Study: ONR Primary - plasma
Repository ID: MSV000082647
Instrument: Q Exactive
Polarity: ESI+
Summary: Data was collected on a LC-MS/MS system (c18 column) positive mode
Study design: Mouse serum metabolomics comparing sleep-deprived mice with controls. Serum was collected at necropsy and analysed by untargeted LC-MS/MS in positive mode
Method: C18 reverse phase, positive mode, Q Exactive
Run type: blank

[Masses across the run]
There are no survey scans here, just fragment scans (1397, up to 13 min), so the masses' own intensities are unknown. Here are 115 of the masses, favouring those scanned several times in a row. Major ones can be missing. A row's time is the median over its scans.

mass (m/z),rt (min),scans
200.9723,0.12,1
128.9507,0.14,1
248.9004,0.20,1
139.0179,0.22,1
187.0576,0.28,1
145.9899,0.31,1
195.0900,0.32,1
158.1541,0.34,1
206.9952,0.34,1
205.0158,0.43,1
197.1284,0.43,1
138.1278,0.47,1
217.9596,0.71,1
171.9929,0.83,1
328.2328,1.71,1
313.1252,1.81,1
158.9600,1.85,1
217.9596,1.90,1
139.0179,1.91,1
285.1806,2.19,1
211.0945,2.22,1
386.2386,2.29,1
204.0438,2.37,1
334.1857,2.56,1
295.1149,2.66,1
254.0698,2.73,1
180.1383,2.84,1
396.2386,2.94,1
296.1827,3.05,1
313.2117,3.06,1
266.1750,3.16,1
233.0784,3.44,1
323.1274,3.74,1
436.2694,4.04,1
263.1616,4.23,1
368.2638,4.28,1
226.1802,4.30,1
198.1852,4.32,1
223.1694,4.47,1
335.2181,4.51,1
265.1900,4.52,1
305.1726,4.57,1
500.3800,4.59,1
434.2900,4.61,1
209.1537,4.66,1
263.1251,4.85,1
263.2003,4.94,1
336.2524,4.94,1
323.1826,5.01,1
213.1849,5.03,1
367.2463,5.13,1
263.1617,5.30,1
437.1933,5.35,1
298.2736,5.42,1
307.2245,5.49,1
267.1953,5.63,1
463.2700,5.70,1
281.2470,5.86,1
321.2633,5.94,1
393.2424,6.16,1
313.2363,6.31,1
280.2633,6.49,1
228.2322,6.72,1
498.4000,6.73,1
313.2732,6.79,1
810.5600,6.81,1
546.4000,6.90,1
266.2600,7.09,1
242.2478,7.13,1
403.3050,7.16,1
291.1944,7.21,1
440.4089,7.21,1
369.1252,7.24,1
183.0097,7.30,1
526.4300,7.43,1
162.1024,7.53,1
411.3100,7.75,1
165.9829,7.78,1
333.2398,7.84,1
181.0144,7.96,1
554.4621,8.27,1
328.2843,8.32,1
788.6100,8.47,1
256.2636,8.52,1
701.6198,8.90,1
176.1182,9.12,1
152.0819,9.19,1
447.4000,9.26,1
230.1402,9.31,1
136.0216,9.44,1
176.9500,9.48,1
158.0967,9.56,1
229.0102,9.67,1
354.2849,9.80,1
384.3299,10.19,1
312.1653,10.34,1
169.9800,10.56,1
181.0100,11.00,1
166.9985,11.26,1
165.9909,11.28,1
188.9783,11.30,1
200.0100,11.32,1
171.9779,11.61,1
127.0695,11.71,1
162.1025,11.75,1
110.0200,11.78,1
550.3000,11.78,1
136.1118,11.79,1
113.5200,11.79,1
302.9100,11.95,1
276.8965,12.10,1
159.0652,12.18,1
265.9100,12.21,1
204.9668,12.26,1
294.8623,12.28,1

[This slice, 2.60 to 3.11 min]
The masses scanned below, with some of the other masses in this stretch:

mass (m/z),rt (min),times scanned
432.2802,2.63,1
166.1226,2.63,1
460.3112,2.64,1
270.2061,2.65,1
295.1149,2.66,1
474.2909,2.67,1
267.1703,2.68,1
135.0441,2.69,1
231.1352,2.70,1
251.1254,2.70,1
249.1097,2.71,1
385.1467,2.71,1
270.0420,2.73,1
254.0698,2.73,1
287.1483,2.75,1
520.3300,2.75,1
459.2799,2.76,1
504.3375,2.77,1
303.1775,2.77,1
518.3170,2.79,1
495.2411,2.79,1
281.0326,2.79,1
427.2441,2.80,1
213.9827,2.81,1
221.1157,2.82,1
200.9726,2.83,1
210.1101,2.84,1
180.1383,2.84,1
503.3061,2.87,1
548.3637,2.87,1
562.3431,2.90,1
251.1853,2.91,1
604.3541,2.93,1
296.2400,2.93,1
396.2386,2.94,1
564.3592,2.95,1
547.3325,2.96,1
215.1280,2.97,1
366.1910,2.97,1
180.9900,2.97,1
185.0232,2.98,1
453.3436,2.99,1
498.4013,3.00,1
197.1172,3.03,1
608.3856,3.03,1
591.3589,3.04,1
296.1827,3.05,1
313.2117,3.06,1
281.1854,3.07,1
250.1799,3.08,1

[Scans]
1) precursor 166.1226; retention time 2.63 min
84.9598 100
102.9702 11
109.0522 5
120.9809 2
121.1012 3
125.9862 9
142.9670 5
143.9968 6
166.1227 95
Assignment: Ion formula probably C10H16NO+. Some main peaks are unassigned, so the spectrum may be mixed.

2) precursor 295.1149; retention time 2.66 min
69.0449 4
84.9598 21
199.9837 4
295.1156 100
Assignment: Ion formula probably C13H20NaO6+. Another ion of the same compound would help confirm this.

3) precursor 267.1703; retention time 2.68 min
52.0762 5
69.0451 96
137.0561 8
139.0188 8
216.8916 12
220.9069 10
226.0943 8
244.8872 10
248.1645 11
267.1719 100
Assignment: Ion formula probably C14H23N2O3+. (p = 0.71).
Assigned peaks:
  69.0451 = C3H5N2+ (C11H18O3 lost)
  267.1719 = C14H23N2O3+ precursor

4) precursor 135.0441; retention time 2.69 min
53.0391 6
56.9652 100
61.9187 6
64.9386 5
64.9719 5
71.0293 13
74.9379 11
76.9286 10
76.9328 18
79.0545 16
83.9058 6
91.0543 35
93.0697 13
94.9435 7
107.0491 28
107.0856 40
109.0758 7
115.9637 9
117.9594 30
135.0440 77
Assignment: Ion formula C8H7O2+; adduct and structure open. This scan alone may not settle the call.

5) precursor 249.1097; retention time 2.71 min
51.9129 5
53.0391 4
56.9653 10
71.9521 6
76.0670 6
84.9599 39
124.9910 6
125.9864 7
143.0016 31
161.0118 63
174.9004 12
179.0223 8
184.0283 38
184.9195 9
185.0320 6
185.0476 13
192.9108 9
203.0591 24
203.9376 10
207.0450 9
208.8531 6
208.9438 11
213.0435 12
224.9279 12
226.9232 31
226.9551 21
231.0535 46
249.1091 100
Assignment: Ion formula probably C12H18NaO4+. Another ion of the same compound would help confirm this. Some main peaks are unassigned, so the spectrum may be mixed.

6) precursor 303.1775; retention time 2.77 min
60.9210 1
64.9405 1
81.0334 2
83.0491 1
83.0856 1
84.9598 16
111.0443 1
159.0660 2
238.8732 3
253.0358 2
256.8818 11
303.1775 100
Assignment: Ion formula C13H28NaO6+; adduct and structure open. Another ion of the same compound would help confirm this.

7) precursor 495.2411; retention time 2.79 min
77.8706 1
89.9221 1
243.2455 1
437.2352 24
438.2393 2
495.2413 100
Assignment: Ion formula probably C20H40NaO12+. This scan alone may not settle the call. (p = 0.70).
Assigned peaks:
  437.2352 = C18H38NaO10+ (C2H2O2 lost)
  495.2413 = C20H40NaO12+ precursor

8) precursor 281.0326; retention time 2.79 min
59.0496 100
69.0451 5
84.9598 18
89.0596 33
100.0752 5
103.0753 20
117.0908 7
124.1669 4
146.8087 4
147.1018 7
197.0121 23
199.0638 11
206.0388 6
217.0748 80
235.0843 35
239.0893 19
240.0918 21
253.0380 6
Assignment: Fragments with one fitting formula: 103.0753 C5H11O2+, 89.0596 C4H9O2+, 69.0451 C3H5N2+, 59.0496 C3H7O+. Commonly read as 89.0596 (polyethylene glycol unit), though other structures fit. No formula scored well. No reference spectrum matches.

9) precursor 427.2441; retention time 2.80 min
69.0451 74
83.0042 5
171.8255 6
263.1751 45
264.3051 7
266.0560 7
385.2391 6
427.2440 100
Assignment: Fragments with one fitting formula: 69.0451 C3H5N2+. Ranked ion formulas (unconfirmed): C21H35N2O7+, score 0.13. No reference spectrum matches.

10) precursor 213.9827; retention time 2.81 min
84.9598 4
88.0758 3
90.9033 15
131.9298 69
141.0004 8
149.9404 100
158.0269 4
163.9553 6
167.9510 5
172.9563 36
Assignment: Reads as inorganic or metal-containing ion. (p = 0.80)

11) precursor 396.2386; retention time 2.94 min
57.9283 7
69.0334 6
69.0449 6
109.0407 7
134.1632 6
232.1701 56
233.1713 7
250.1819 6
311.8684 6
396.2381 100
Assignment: Precursor loses C6H10O4 to 250.1819. Fragments with one fitting formula: 69.0449 C3H5N2+, 69.0334 C4H5O+. No formula scored well. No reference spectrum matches.

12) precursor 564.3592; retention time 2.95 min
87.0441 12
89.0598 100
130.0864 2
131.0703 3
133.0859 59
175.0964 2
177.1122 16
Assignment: Level 2: dodecaethylene glycol | C24H50O13 | [M+NH4]+ | O(CCOCCOCCOCCO)CCOCCOCCOCCOCCOCCOCCOCCO. (Organooxygen compounds).
Assigned peaks:
  87.0441 = C4H7O2+
  89.0598 = C4H9O2+
  131.0703 = C6H11O3+
  133.0859 = C6H13O3+
  175.0964 = C8H15O4+
  177.1122 = C8H17O4+

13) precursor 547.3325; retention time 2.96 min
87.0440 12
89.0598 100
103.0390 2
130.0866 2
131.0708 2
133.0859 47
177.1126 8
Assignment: Comes out with scan 12, and the two masses fit one molecule, C24H50O13, as [M+NH4]+ there and [M+H]+ here. [M+H]+ of C24H50O13, probably dodecaethylene glycol, OCCOCCOCCOCCOCCOCCOCCOCCOCCOCCOCCOCCO. (p = 0.84). Class: Organooxygen compounds.
Structure candidates for C24H50O13 [M+H]+, most likely first:
  0.84 dodecaethylene glycol, OCCOCCOCCOCCOCCOCCOCCOCCOCCOCCOCCOCCO
  0.16 other
Assigned peaks:
  87.0440 = C4H7O2+
  89.0598 = C4H9O2+
  133.0859 = C6H13O3+
  177.1126 = C8H17O4+

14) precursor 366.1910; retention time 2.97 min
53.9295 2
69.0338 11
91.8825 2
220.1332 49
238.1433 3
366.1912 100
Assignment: Ion formula C19H28NO6+; adduct and structure open. (p = 0.90).
Assigned peaks:
  69.0338 = C4H5O+
  220.1332 = C13H18NO2+ (C6H10O4 lost)
  238.1433 = C13H20NO3+ (C6H8O3 lost)
  366.1912 = C19H28NO6+ precursor

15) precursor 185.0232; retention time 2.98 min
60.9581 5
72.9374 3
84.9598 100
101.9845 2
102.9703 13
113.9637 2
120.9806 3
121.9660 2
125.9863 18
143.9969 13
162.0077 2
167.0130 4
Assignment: Reads as inorganic or metal-containing ion. (p = 0.80)

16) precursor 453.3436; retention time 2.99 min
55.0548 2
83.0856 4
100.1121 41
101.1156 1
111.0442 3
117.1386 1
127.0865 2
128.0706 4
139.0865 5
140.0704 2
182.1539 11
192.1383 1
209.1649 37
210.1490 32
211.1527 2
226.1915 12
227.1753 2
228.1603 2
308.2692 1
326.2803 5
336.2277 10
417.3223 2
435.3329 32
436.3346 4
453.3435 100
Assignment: Ion formula C24H45N4O4+; adduct and structure open. (p = 1.00). Class: Lactams.
Assigned peaks:
  83.0856 = C6H11+
  100.1121 = C6H14N+
  111.0442 = C6H7O2+
  127.0865 = C6H11N2O+
  128.0706 = C6H10NO2+
  139.0865 = C7H11N2O+
  140.0704 = C7H10NO2+
  182.1539 = C11H20NO+
  209.1649 = C12H21N2O+
  210.1490 = C12H20NO2+
  226.1915 = C12H24N3O+
  227.1753 = C12H23N2O2+
  228.1603 = C12H22NO3+
  326.2803 = C18H36N3O2+ (C6H9NO2 lost)
  336.2277 = C18H30N3O3+ (C6H15NO lost)
  435.3329 = C24H43N4O3+ (H2O lost)
  453.3435 = C24H45N4O4+ precursor

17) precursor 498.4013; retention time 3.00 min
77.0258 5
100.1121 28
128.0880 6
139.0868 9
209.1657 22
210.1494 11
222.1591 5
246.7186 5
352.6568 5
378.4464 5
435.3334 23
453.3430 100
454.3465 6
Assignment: Precursor loses C2H7N to 453.3430. Fragments with one fitting formula: 139.0868 C7H11N2O+, 100.1121 C6H14N+. Ranked ion formulas (unconfirmed): C26H52N5O4+, score 0.38. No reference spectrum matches.

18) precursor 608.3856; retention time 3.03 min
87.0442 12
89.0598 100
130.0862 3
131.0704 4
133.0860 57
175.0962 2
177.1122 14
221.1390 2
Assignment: [M+NH4]+ of C26H54O14. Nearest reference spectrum HO-PEG13-OH, O(CCOCCOCCOCCOCCOCCO)CCOCCOCCOCCOCCOCCOCCO; the fit is partial, so an isomer is as likely.
Assigned peaks:
  87.0442 = C4H7O2+
  89.0598 = C4H9O2+
  133.0860 = C6H13O3+
  177.1122 = C8H17O4+
  221.1390 = C10H21O5+

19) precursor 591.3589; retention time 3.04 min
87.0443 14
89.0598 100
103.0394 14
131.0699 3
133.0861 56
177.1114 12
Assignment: Appears at about the same time as scan 18, and together they fit one molecule, C26H54O14, as [M+NH4]+ there and [M+H]+ here. [M+H]+ of C26H54O14. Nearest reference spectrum HO-PEG13-OH, OCCOCCOCCOCCOCCOCCOCCOCCOCCOCCOCCOCCOCCO; the fit is partial, so an isomer is as likely.
Assigned peaks:
  87.0443 = C4H7O2+
  89.0598 = C4H9O2+
  131.0699 = C6H11O3+
  133.0861 = C6H13O3+
  177.1114 = C8H17O4+

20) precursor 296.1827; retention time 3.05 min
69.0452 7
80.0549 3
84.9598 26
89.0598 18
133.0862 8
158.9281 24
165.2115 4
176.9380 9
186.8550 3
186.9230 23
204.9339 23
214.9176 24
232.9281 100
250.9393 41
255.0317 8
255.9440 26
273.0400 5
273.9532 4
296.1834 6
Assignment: Reads as inorganic or metal-containing ion. (p = 0.80)

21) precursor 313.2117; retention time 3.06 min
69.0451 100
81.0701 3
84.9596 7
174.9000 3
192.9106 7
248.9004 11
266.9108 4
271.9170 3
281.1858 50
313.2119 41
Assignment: Precursor loses CH4O to 281.1858. Ranked ion formulas (unconfirmed): C16H29N2O4+, score 0.59. The first would be C16H28N2O4 as [M+H]+. Assuming C16H29N2O4+: assigned ions: 281.1858 C15H25N2O3+, 69.0451 C3H5N2+. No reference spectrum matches.

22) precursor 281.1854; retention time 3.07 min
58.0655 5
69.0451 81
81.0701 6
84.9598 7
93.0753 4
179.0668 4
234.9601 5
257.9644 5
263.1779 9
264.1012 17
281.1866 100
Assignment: Ion formula probably C15H25N2O3+. (p = 0.71).
Assigned peaks:
  58.0655 = C3H8N+
  69.0451 = C3H5N2+
  81.0701 = C6H9+
  281.1866 = C15H25N2O3+ precursor

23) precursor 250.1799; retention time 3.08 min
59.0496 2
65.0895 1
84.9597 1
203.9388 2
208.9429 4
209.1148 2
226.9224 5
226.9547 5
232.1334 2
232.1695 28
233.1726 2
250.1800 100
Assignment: C15H24NO2+; most likely C15H23NO2 as [M+H]+. No structure assigned. (p = 0.96).
Assigned peaks:
  59.0496 = C3H7O+ (C12H17NO lost)
  232.1695 = C15H22NO+ (H2O lost)
  250.1800 = C15H24NO2+ precursor

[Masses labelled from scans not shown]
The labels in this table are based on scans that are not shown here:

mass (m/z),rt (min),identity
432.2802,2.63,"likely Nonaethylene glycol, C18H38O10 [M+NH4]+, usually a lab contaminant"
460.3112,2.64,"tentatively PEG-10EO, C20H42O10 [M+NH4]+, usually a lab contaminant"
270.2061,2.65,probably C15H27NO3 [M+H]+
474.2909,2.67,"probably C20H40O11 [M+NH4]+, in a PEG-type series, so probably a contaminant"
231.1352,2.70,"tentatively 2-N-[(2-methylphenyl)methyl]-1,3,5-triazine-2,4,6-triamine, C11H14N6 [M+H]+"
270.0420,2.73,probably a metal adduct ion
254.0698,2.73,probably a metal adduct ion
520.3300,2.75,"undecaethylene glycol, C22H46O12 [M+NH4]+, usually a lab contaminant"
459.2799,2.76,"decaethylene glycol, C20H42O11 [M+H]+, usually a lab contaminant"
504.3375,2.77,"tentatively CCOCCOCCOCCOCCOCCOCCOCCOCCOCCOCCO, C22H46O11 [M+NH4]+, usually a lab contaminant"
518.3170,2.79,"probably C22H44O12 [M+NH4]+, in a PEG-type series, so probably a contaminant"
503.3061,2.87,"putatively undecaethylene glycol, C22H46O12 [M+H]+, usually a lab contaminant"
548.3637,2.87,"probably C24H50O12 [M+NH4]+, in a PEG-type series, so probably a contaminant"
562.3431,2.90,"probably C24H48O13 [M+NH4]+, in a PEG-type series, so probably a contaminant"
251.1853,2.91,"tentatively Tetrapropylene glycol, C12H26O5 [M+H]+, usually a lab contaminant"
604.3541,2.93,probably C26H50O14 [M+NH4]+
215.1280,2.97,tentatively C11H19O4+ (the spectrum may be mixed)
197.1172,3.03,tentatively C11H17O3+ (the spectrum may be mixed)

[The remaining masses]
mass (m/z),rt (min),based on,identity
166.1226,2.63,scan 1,tentatively C10H16NO+ (the spectrum may be mixed)
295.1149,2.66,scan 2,tentatively C13H20NaO6+
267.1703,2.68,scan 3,tentatively C14H23N2O3+
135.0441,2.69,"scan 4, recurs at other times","probably C8H7O2+ (perhaps background, or a peak's tail)"
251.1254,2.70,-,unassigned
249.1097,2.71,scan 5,tentatively C12H18NaO4+ (the spectrum may be mixed)
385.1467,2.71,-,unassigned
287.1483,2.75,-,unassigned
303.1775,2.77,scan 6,probably C13H28NaO6+
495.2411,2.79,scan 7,tentatively C20H40NaO12+
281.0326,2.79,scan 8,unassigned
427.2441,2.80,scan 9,unassigned
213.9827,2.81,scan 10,probably an inorganic or metal-containing ion
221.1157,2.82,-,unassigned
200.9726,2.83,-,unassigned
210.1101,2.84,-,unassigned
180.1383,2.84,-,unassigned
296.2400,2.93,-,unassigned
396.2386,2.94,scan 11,unassigned
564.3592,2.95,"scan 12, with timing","probably [M+NH4]+ of the molecule that gives 547.3325 (likely dodecaethylene glycol), usually a lab contaminant"
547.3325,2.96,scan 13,"likely dodecaethylene glycol, C24H50O13 [M+H]+, usually a lab contaminant"
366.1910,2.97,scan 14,C19H28NO6+
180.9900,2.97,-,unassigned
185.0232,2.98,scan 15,probably an inorganic or metal-containing ion
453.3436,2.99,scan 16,C24H45N4O4+
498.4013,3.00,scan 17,unassigned
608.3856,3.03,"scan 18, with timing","probably [M+NH4]+ of the molecule that gives 591.3589 (tentatively HO-PEG13-OH or an isomer), usually a lab contaminant"
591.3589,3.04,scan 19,"tentatively HO-PEG13-OH or an isomer, C26H54O14 [M+H]+, usually a lab contaminant"
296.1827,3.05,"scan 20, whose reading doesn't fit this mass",unassigned
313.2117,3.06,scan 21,unassigned
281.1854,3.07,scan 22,tentatively C15H25N2O3+
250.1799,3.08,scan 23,probably C15H23NO2 [M+H]+

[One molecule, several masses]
- At 2.96 min, 2 masses probably come from one molecule, likely dodecaethylene glycol (C24H50O13), usually a lab contaminant: 547.3325 [M+H]+ and 564.3592 [M+NH4]+.
- At 3.04 min, 2 masses probably come from one molecule, tentatively HO-PEG13-OH or an isomer (C26H54O14), usually a lab contaminant: 591.3589 [M+H]+ and 608.3856 [M+NH4]+.